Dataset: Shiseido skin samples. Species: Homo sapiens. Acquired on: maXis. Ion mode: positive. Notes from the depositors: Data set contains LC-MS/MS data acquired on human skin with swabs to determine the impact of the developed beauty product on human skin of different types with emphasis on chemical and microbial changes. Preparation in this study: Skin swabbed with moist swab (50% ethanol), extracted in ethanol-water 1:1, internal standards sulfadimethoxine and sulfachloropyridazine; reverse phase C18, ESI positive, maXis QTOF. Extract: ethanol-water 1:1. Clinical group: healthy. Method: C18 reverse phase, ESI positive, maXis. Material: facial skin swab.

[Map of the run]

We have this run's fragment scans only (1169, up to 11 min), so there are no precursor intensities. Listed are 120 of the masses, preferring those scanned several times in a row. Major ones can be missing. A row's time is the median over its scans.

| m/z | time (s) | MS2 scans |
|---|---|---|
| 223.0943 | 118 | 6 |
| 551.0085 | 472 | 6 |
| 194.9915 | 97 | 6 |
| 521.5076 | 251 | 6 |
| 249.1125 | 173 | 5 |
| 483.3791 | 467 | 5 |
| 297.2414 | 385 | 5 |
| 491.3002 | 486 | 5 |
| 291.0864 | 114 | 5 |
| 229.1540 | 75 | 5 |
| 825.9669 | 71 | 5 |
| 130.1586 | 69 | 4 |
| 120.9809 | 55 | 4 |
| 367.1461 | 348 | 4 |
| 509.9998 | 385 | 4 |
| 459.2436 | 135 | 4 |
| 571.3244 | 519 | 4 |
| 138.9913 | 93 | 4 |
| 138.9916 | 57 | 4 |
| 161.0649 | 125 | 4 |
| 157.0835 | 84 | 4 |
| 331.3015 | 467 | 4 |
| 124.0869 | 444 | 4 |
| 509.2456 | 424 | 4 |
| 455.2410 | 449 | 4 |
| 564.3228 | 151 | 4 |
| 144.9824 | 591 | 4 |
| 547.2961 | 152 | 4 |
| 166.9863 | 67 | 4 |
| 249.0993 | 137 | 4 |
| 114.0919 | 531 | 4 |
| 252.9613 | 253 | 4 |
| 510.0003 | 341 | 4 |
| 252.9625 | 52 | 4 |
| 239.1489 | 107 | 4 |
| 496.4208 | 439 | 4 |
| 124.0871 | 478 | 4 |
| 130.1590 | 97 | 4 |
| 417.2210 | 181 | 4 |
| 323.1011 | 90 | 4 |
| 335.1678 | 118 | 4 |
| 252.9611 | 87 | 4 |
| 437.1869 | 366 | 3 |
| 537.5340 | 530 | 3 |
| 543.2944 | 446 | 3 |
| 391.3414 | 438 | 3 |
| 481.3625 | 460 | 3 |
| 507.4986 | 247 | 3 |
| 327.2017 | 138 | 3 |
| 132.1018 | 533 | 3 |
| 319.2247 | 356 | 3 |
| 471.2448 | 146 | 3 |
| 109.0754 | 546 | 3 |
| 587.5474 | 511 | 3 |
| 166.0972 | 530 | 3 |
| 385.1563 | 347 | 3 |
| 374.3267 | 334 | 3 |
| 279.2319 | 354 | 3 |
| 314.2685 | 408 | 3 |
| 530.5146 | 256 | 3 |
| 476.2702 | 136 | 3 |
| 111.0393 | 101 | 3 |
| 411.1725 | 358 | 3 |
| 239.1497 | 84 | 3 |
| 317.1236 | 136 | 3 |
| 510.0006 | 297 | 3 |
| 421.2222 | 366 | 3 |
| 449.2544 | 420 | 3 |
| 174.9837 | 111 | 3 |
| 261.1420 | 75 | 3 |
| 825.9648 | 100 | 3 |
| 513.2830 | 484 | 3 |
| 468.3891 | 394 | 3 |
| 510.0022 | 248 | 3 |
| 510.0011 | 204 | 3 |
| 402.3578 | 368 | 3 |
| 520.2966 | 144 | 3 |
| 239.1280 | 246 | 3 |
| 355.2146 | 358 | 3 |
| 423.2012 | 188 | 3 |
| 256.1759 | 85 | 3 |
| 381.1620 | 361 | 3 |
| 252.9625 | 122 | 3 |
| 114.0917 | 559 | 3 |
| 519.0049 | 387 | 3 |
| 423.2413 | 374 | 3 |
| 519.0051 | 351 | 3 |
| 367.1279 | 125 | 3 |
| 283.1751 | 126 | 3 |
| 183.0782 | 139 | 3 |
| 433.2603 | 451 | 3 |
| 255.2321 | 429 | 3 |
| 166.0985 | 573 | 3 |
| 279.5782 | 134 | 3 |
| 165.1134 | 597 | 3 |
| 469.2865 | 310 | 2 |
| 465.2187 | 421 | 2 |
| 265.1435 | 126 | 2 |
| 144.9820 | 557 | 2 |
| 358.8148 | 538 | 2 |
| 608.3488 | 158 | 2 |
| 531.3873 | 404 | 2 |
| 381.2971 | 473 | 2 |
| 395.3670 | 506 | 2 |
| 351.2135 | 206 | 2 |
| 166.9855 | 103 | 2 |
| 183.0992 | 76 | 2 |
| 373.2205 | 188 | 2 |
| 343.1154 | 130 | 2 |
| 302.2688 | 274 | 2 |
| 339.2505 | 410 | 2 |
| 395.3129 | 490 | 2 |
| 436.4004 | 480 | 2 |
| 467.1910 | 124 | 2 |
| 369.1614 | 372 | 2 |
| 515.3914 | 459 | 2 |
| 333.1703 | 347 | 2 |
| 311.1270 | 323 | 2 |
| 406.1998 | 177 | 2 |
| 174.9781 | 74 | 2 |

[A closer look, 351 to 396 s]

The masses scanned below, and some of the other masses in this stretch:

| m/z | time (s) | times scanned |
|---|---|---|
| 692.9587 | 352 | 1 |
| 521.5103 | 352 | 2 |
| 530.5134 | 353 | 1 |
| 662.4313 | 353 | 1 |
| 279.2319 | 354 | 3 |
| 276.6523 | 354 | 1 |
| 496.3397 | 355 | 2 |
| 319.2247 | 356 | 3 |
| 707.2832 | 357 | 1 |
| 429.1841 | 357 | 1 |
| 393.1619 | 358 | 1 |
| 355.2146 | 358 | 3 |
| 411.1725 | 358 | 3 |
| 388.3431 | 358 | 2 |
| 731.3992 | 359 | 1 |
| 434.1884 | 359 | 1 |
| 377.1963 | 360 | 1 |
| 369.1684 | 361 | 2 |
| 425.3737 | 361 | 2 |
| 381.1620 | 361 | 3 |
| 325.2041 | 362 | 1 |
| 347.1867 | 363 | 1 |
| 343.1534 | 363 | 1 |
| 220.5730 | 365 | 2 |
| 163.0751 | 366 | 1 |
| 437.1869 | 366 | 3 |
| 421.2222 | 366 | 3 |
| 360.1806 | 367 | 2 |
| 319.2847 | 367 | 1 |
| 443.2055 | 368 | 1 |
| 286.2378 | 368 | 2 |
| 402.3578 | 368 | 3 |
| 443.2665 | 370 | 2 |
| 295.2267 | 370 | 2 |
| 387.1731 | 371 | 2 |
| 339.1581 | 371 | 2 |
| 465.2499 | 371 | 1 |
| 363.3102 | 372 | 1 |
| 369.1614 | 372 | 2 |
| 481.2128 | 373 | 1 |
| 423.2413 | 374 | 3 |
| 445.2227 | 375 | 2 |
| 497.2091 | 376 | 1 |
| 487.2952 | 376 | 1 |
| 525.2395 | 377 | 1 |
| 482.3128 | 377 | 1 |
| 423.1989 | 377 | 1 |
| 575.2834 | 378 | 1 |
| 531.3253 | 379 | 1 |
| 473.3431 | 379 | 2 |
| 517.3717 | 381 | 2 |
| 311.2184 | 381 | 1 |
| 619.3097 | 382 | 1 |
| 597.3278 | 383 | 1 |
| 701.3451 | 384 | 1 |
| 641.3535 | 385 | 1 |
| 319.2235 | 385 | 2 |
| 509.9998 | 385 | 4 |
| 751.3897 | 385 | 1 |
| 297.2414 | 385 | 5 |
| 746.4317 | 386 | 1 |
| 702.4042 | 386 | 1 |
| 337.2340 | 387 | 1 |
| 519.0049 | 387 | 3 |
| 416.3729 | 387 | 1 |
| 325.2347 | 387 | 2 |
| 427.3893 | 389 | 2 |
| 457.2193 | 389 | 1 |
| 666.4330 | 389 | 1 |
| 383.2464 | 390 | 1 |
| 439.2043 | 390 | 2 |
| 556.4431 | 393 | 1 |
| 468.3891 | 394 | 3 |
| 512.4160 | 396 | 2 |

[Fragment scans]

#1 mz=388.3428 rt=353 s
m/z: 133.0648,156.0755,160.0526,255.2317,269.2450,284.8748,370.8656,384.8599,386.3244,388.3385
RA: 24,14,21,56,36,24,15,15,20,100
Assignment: Best ion formula, uncertain: C22H46NO4+. A better scan would help confirm this.

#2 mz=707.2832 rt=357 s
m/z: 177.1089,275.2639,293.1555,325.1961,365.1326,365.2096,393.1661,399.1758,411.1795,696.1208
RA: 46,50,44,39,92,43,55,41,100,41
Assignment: Best ion formula, uncertain: C40H44NaO10+. Another ion of the same compound would help confirm this.

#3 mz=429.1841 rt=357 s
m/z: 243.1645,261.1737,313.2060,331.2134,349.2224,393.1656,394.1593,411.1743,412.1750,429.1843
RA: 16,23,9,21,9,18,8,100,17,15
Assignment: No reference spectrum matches. Formula: undetermined. Precursor loses H2O to 411.1743, 2 H2O to 393.1656.

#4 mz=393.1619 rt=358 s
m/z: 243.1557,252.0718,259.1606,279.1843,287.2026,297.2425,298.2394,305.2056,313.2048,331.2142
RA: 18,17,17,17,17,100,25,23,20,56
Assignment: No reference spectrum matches. Formula: undetermined. Precursor loses SO3 to 313.2048.

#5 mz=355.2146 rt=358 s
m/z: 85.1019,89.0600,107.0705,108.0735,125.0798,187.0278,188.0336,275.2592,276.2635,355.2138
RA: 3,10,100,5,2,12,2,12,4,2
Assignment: Likely 2-(2-dodecoxyethoxy)ethyl hydrogen sulfate, CCCCCCCCCCCCOCCOCCOS(=O)(=O)O or a close isomer (C16H34O6S, [M+H]+). (p = 0.76). Likely class: Organic sulfuric acids and derivatives.
Assigned peaks:
- 89.0600: C4H9O2+
- 107.0705: C4H11O3+
- 187.0278: C4H11O6S+
- 275.2592: C16H35O3+ loss of SO3
- 355.2138: C16H35O6S+ (precursor)

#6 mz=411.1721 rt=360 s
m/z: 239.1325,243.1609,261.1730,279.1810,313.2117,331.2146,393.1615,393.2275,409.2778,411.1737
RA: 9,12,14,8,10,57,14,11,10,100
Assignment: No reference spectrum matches. Ranked ion formulas (unconfirmed): C23H27N2O3S+, score 0.13. Precursor loses H2O to 393.1615, SO3 to 331.2146.

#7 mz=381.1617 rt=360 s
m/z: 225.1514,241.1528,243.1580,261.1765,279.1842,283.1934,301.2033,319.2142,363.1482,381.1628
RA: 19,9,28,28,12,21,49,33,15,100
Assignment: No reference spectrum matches. Formula: undetermined. Precursor loses H2O to 363.1482, SO3 to 301.2033.

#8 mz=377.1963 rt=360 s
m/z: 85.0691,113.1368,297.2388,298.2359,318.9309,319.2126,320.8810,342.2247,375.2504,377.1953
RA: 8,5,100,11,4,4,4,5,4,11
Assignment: Appears at about the same time as scan 5, and the two masses fit one molecule, C16H34O6S, as [M+H]+ there and [M+Na]+ here. That would make the ion C16H34NaO6S+.
Assigned peaks:
- 297.2388: C16H34NaO3+ loss of SO3
- 319.2126: C16H31O6+
- 377.1953: C16H34NaO6S+ (precursor)
Candidates for C16H34O6S [M+Na]+, with the chance of each:
- 2-(2-dodecoxyethoxy)ethyl hydrogen sulfate, CCCCCCCCCCCCOCCOCCOS(=O)(=O)O: 0.38
- something else: 0.62

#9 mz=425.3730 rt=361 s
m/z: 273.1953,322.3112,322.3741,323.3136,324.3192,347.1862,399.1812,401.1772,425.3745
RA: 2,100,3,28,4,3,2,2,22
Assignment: Tentatively CCCCCCCCC=CCCCCCCCC(=O)NCCC[N+](C)(C)CC(=O)[O-] or a related isomer (C25H48N2O3, [M+H]+). A better scan would help confirm this. (p = 0.64).
Assigned peaks:
- 322.3112: C21H40NO+
- 425.3745: C25H49N2O3+ (precursor)

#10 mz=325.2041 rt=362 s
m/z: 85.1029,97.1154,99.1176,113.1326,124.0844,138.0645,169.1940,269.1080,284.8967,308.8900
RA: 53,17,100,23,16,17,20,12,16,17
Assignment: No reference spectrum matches. Ranked ion formulas (unconfirmed): C19H25N4O+, score 0.34. Fragments with one fitting formula: 169.1940 C12H25+, 113.1326 C8H17+, 99.1176 C7H15+, 85.1029 C6H13+.

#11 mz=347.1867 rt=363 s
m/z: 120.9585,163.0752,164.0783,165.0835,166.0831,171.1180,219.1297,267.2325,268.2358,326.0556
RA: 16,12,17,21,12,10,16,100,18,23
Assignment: Best ion formula, uncertain: C18H28NaO5+. Another ion of the same compound would help confirm this. Much of the strong signal is not assigned to this ion.

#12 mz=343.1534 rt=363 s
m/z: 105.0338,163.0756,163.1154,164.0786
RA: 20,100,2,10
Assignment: Tentatively Di(propylene glycol) dibenzoate, CC(COCC(C)OC(=O)c1ccccc1)OC(=O)c1ccccc1 (C20H22O5, [M+H]+). (p = 0.61). Likely class: Benzene and substituted derivatives.
Assigned peaks:
- 105.0338: C7H5O+
- 163.0756: C10H11O2+
Candidates for C20H22O5 [M+H]+, with the chance of each:
- Di(propylene glycol) dibenzoate, CC(COCC(C)OC(=O)c1ccccc1)OC(=O)c1ccccc1: 0.61
- 2-(2-benzoyloxypropoxy)propyl benzoate, CC(COC(=O)c1ccccc1)OCC(C)OC(=O)c1ccccc1: 0.11
- 3-(3-benzoyloxypropoxy)propyl benzoate, O=C(OCCCOCCCOC(=O)c1ccccc1)c1ccccc1: 0.10
- 2-(1-benzoyloxypropan-2-yloxy)propyl benzoate, CC(COC(=O)c1ccccc1)OC(C)COC(=O)c1ccccc1: 0.09
- something else: 0.09

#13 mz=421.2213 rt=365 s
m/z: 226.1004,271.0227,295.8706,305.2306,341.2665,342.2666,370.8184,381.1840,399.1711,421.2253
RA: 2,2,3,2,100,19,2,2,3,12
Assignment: Likely formula C18H38O7S ([M+Na]+, ion C18H38NaO7S+). (p = 0.74).
Assigned peaks:
- 341.2665: C18H38NaO4+ loss of SO3
- 421.2253: C18H38NaO7S+ (precursor)
Candidates for C18H38O7S [M+Na]+, with the chance of each:
- 2-[2-(2-dodecoxyethoxy)ethoxy]ethyl hydrogen sulfate, CCCCCCCCCCCCOCCOCCOCCOS(=O)(=O)O: 0.52
- something else: 0.48

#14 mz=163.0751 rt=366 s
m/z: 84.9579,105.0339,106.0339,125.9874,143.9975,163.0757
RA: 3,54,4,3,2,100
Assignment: Composition C10H11O2+; not identified further. May be an in-source fragment. (p = 0.96).
Assigned peaks:
- 105.0339: C7H5O+ loss of C3H6O
- 163.0757: C10H11O2+ (precursor)

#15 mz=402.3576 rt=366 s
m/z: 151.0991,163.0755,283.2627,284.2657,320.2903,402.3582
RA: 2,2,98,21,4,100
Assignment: Tentatively 2-hexadecanoyloxyethyl-bis(2-hydroxyethyl)-methylazanium, CCCCCCCCCCCCCCCC(=O)OCC[N+](C)(CCO)CCO or a related isomer (C23H48NO4, [M]+). (p = 0.70).
Assigned peaks:
- 283.2627: C18H35O2+
- 402.3582: C23H48NO4+ (precursor)

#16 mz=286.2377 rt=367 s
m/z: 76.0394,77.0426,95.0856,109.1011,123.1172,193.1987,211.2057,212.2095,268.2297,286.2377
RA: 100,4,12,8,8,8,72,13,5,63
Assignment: Likely Gly-C14:0, CCCCCCCCCCCCCC(=O)NCC(=O)O or a close isomer (C16H31NO3, [M+H]+). (p = 0.87). Likely class: Carboxylic acids and derivatives.
Assigned peaks:
- 76.0394: C2H6NO2+
- 95.0856: C7H11+
- 109.1011: C8H13+
- 123.1172: C9H15+
- 211.2057: C14H27O+ loss of C2H5NO2
- 268.2297: C16H30NO2+ loss of H2O
- 286.2377: C16H32NO3+ (precursor)

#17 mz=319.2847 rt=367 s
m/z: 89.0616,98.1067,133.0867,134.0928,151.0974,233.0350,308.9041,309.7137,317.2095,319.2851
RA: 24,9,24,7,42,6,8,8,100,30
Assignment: Best ion formula, uncertain: C18H39O4+.

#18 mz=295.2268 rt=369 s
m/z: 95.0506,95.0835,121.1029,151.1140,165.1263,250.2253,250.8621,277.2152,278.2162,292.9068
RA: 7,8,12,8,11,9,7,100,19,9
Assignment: Likely formula C18H30O3 ([M+H]+, ion C18H31O3+). (p = 0.92).
Assigned peaks:
- 95.0506: C6H7O+
- 121.1029: C9H13+
- 165.1263: C11H17O+
- 277.2152: C18H29O2+ loss of H2O

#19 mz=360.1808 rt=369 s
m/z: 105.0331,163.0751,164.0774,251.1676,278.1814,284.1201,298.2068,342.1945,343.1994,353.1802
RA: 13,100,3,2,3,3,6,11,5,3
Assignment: Comes out with scan 12, and the two masses fit one molecule, C20H22O5, as [M+H]+ there and [M+NH4]+ here. Likely Di(propylene glycol) dibenzoate, CC(COCC(C)OC(=O)c1ccccc1)OC(=O)c1ccccc1 or a close isomer (C20H22O5, [M+NH4]+). (p = 0.72). Likely class: Benzene and substituted derivatives. A better scan would help confirm this.
Assigned peaks:
- 105.0331: C7H5O+
- 163.0751: C10H11O2+
Candidates for C20H22O5 [M+NH4]+, with the chance of each:
- Di(propylene glycol) dibenzoate, CC(COCC(C)OC(=O)c1ccccc1)OC(=O)c1ccccc1: 0.41
- 2-(2-benzoyloxypropoxy)propyl benzoate, CC(COC(=O)c1ccccc1)OCC(C)OC(=O)c1ccccc1: 0.15
- 2-(1-benzoyloxypropan-2-yloxy)propyl benzoate, CC(COC(=O)c1ccccc1)OC(C)COC(=O)c1ccccc1: 0.07
- 3-(3-benzoyloxypropoxy)propyl benzoate, O=C(OCCCOCCCOC(=O)c1ccccc1)c1ccccc1: 0.05
- something else: 0.32

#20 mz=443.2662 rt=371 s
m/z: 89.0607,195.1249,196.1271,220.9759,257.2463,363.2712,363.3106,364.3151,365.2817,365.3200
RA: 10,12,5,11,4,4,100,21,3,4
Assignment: Likely CCCCCCCCCCCCOCCOCCOCCOCCOS(=O)(=O)O or a close isomer (C20H42O8S, [M+H]+). (p = 0.72). Likely class: Organic sulfuric acids and derivatives.
Assigned peaks:
- 89.0607: C4H9O2+
- 195.1249: C8H19O5+
- 257.2463: C16H33O2+
- 363.3106: C20H43O5+ loss of SO3

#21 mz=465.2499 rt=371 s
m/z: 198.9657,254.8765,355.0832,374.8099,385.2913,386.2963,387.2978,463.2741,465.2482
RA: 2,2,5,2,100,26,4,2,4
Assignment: Appears at about the same time as scan 20, and together they fit one molecule, C20H42O8S, as [M+H]+ there and [M+Na]+ here. Tentatively CCCCCCCCCCCCOCCOCCOCCOCCOS(=O)(=O)O or a related isomer (C20H42O8S, [M+Na]+). (p = 0.61).
Assigned peaks:
- 385.2913: C20H42NaO5+ loss of SO3
- 465.2482: C20H42NaO8S+ (precursor)

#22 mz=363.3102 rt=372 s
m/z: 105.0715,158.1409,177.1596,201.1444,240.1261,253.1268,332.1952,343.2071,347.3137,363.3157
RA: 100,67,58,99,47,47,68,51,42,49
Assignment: Best ion formula, uncertain: C20H43O5+. A better scan would help confirm this. Much of the strong signal is not assigned to this ion.

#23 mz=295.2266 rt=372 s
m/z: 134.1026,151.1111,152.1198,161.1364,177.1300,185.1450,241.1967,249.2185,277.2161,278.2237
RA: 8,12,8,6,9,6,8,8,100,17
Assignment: Likely formula C18H30O3 ([M+H]+, ion C18H31O3+). (p = 0.90).
Assigned peaks:
- 151.1111: C10H15O+
- 241.1967: C18H25+ loss of 3 H2O
- 277.2161: C18H29O2+ loss of H2O

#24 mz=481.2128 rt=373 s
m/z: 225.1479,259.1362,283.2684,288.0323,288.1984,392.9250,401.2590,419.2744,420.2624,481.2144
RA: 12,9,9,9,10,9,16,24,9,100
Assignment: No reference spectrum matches. Formula: undetermined. Precursor loses SO3 to 401.2590.

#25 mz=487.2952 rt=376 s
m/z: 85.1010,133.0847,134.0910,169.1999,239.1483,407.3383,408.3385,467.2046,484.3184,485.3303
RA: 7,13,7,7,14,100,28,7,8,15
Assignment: Tentatively C12-alkyl-5-ethoxy-sulfate, CCCCCCCCCCCCOCCOCCOCCOCCOCCOS(=O)(=O)O or a related isomer (C22H46O9S, [M+H]+). (p = 0.69). Likely class: Organic sulfuric acids and derivatives. A better scan would help confirm this.
Assigned peaks:
- 85.1010: C6H13+
- 133.0847: C6H13O3+
- 407.3383: C22H47O6+ loss of SO3

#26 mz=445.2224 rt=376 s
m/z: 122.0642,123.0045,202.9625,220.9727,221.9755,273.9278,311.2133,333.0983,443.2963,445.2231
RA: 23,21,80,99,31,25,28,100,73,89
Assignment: Tentatively Docusate, CCCCC(CC)COC(=O)CC(C(=O)OCC(CC)CCCC)S(=O)(=O)O (C20H38O7S, [M+Na]+).

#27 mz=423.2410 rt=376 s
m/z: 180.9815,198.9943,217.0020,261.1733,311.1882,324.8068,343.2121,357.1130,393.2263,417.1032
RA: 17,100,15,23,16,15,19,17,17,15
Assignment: Appears at about the same time as scan 26, and the two masses fit one molecule, C20H38O7S, as [M+Na]+ there and [M+H]+ here. That would make the ion C20H39O7S+.

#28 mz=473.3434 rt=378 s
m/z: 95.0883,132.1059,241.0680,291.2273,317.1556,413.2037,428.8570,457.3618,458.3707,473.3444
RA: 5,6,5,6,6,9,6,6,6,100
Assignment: Best ion formula, uncertain: C24H50NaO7+. Another ion of the same compound would help confirm this.

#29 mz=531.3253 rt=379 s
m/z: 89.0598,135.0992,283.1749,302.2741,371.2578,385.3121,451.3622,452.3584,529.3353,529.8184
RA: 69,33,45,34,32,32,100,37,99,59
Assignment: Best ion formula, uncertain: C24H51O10S+. Another ion of the same compound would help confirm this.

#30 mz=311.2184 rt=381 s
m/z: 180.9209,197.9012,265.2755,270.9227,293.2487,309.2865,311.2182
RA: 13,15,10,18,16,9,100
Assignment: Composition C16H32NaO4+; not identified further. Another ion of the same compound would help confirm this.

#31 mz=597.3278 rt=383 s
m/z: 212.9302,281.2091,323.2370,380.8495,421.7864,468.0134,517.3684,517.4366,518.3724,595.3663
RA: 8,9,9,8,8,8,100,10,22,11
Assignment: Tentatively CCCCCCCCCCCCOCCOCCOCCOCCOCCOCCOCCOS(=O)(=O)O or a related isomer (C26H54O11S, [M+Na]+). (p = 0.61). Likely class: Organic sulfuric acids and derivatives. A better scan would help confirm this.
Assigned peaks:
- 517.3684: C26H54NaO8+ loss of SO3

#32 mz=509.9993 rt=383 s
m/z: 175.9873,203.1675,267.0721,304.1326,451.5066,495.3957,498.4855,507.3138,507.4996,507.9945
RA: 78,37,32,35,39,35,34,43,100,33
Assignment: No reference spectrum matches. Formula: undetermined.

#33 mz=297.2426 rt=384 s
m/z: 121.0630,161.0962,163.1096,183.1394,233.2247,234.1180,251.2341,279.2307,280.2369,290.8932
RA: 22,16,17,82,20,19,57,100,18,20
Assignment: Likely formula C18H32O3 ([M+H]+, ion C18H33O3+). (p = 0.83).
Assigned peaks:
- 161.0962: C11H13O+
- 183.1394: C11H19O2+
- 233.2247: C17H29+ loss of CH2O2 + H2O
- 279.2307: C18H31O2+ loss of H2O

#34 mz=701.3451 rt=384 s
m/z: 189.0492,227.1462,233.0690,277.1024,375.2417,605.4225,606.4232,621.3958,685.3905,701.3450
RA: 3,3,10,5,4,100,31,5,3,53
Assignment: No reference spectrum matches. Formula: undetermined.

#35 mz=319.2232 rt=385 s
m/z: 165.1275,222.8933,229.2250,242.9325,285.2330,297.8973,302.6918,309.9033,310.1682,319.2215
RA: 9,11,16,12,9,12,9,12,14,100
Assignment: Comes out with scan 33, and together they fit one molecule, C18H32O3, as [M+H]+ there and [M+Na]+ here. The ion is then C18H32NaO3+.

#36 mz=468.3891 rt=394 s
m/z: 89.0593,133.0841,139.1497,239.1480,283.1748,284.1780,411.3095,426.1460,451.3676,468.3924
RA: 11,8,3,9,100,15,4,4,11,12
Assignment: Likely formula C24H50O7 ([M+NH4]+, ion C24H54NO7+). (p = 0.93). Likely class: Organooxygen compounds.
Assigned peaks:
- 239.1480: C10H23O6+
- 283.1748: C12H27O7+
- 451.3676: C24H51O7+ loss of NH3
- 468.3924: C24H54NO7+ (precursor)
Candidates for C24H50O7 [M+NH4]+, with the chance of each:
- Hexaethylene glycol monododecyl ether, CCCCCCCCCCCCOCCOCCOCCOCCOCCOCCO: 0.45
- CCCCCCCCCCC(C)OCCOCCOCCOCCOCCOCCO (in silico): 0.04
- CCCCCCCC(CCCC)OCCOCCOCCOCCOCCOCCO: 0.03
- something else: 0.48

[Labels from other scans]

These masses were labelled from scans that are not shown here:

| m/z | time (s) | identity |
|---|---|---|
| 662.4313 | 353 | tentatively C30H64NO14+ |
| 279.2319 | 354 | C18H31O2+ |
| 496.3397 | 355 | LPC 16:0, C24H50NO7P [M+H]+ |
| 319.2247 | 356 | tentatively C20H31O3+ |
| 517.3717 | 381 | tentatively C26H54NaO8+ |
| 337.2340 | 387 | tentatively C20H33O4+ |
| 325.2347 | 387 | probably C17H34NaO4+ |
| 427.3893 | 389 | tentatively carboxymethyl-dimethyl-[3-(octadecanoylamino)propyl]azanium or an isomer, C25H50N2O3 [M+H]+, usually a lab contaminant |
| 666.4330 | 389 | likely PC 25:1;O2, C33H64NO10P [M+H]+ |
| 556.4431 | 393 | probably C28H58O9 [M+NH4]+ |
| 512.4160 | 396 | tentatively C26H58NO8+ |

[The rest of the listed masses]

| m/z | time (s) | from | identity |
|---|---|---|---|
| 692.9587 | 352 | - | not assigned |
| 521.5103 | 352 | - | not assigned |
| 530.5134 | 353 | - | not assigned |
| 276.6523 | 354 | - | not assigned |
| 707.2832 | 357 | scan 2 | tentatively C40H44NaO10+ |
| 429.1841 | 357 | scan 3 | not assigned |
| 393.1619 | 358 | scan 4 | not assigned |
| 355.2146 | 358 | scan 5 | likely 2-(2-dodecoxyethoxy)ethyl hydrogen sulfate or an isomer, C16H34O6S [M+H]+, usually a lab contaminant |
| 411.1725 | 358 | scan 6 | not assigned |
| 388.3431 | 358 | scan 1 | tentatively C22H46NO4+ |
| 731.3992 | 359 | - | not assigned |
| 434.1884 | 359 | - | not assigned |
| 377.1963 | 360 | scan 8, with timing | probably [M+Na]+ of the molecule that gives 355.2146 (likely 2-(2-dodecoxyethoxy)ethyl hydrogen sulfate or an isomer), usually a lab contaminant |
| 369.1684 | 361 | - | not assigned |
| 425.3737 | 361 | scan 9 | tentatively CCCCCCCCC=CCCCCCCCC(=O)NCCC[N+](C)(C)CC(=O)[O-] or an isomer, C25H48N2O3 [M+H]+, usually a lab contaminant |
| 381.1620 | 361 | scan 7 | not assigned |
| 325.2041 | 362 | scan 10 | not assigned |
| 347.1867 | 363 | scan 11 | tentatively C18H28NaO5+ (the spectrum may be mixed) |
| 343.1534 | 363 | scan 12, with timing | probably [M+H]+ of the molecule that gives 360.1806 (likely Di(propylene glycol) dibenzoate or an isomer), usually a lab contaminant |
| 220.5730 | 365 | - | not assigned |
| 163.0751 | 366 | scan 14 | C10H11O2+ |
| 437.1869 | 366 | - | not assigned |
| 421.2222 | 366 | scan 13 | probably C18H38O7S [M+Na]+ |
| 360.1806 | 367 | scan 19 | likely Di(propylene glycol) dibenzoate or an isomer, C20H22O5 [M+NH4]+, usually a lab contaminant |
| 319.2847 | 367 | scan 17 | tentatively C18H39O4+ |
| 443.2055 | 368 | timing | probably [M+2Na-H]+ of the molecule that gives 421.2222 (C18H38O7S) |
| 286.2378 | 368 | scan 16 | likely Gly-C14:0 or an isomer, C16H31NO3 [M+H]+ |
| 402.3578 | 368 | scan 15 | tentatively 2-hexadecanoyloxyethyl-bis(2-hydroxyethyl)-methylazanium or an isomer, C23H48NO4 [M]+, usually a lab contaminant |
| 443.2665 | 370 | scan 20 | likely CCCCCCCCCCCCOCCOCCOCCOCCOS(=O)(=O)O or an isomer, C20H42O8S [M+H]+, usually a lab contaminant |
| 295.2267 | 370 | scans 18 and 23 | probably C18H30O3 [M+H]+ |
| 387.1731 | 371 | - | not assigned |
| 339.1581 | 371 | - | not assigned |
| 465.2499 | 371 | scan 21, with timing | probably [M+Na]+ of the molecule that gives 443.2665 (likely CCCCCCCCCCCCOCCOCCOCCOCCOS(=O)(=O)O or an isomer), usually a lab contaminant |
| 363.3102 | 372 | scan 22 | tentatively C20H43O5+ (the spectrum may be mixed) |
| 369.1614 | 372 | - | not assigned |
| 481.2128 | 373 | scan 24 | not assigned |
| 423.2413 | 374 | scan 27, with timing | probably [M+H]+ of the molecule that gives 445.2227 (tentatively Docusate), usually a lab contaminant |
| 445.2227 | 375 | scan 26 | tentatively Docusate, C20H38O7S [M+Na]+, usually a lab contaminant |
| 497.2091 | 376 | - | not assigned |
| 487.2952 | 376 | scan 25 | tentatively C12-alkyl-5-ethoxy-sulfate or an isomer, C22H46O9S [M+H]+, usually a lab contaminant |
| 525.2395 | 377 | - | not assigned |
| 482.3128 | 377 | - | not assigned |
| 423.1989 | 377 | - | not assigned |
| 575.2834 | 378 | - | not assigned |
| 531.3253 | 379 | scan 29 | tentatively C24H51O10S+ |
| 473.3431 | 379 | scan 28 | tentatively C24H50NaO7+ |
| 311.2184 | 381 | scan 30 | probably C16H32NaO4+ |
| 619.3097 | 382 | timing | probably [M+2Na-H]+ of the molecule that gives 597.3278 (tentatively CCCCCCCCCCCCOCCOCCOCCOCCOCCOCCOCCOS(=O)(=O)O or an isomer), usually a lab contaminant |
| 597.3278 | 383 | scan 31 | tentatively CCCCCCCCCCCCOCCOCCOCCOCCOCCOCCOCCOS(=O)(=O)O or an isomer, C26H54O11S [M+Na]+, usually a lab contaminant |
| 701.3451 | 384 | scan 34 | not assigned |
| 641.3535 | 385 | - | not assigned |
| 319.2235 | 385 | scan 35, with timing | probably [M+Na]+ of the molecule that gives 297.2414 (C18H32O3) |
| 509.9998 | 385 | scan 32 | not assigned |
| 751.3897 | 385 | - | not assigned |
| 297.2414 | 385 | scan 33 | probably C18H32O3 [M+H]+ |
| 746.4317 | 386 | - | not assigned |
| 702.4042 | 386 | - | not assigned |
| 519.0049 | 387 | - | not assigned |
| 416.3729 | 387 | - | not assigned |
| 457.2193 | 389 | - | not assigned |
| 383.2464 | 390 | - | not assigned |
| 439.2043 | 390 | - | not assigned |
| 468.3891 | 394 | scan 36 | probably C24H50O7 [M+NH4]+ |

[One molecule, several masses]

- At 358 s, 2 masses probably come from one molecule, likely 2-(2-dodecoxyethoxy)ethyl hydrogen sulfate or an isomer (C16H34O6S), usually a lab contaminant: 355.2146 [M+H]+ and 377.1963 [M+Na]+.
- At 366 s, 2 masses probably come from one molecule, C18H38O7S: 421.2222 [M+Na]+ and 443.2055 [M+2Na-H]+.
- At 367 s, 2 masses probably come from one molecule, likely Di(propylene glycol) dibenzoate or an isomer (C20H22O5), usually a lab contaminant: 360.1806 [M+NH4]+ and 343.1534 [M+H]+.
- At 370 s, 2 masses probably come from one molecule, likely CCCCCCCCCCCCOCCOCCOCCOCCOS(=O)(=O)O or an isomer (C20H42O8S), usually a lab contaminant: 443.2665 [M+H]+ and 465.2499 [M+Na]+.
- At 375 s, 2 masses probably come from one molecule, tentatively Docusate (C20H38O7S), usually a lab contaminant: 445.2227 [M+Na]+ and 423.2413 [M+H]+.
- At 383 s, 2 masses probably come from one molecule, tentatively CCCCCCCCCCCCOCCOCCOCCOCCOCCOCCOCCOS(=O)(=O)O or an isomer (C26H54O11S), usually a lab contaminant: 597.3278 [M+Na]+ and 619.3097 [M+2Na-H]+.
- At 385 s, 2 masses probably come from one molecule, C18H32O3: 297.2414 [M+H]+ and 319.2235 [M+Na]+.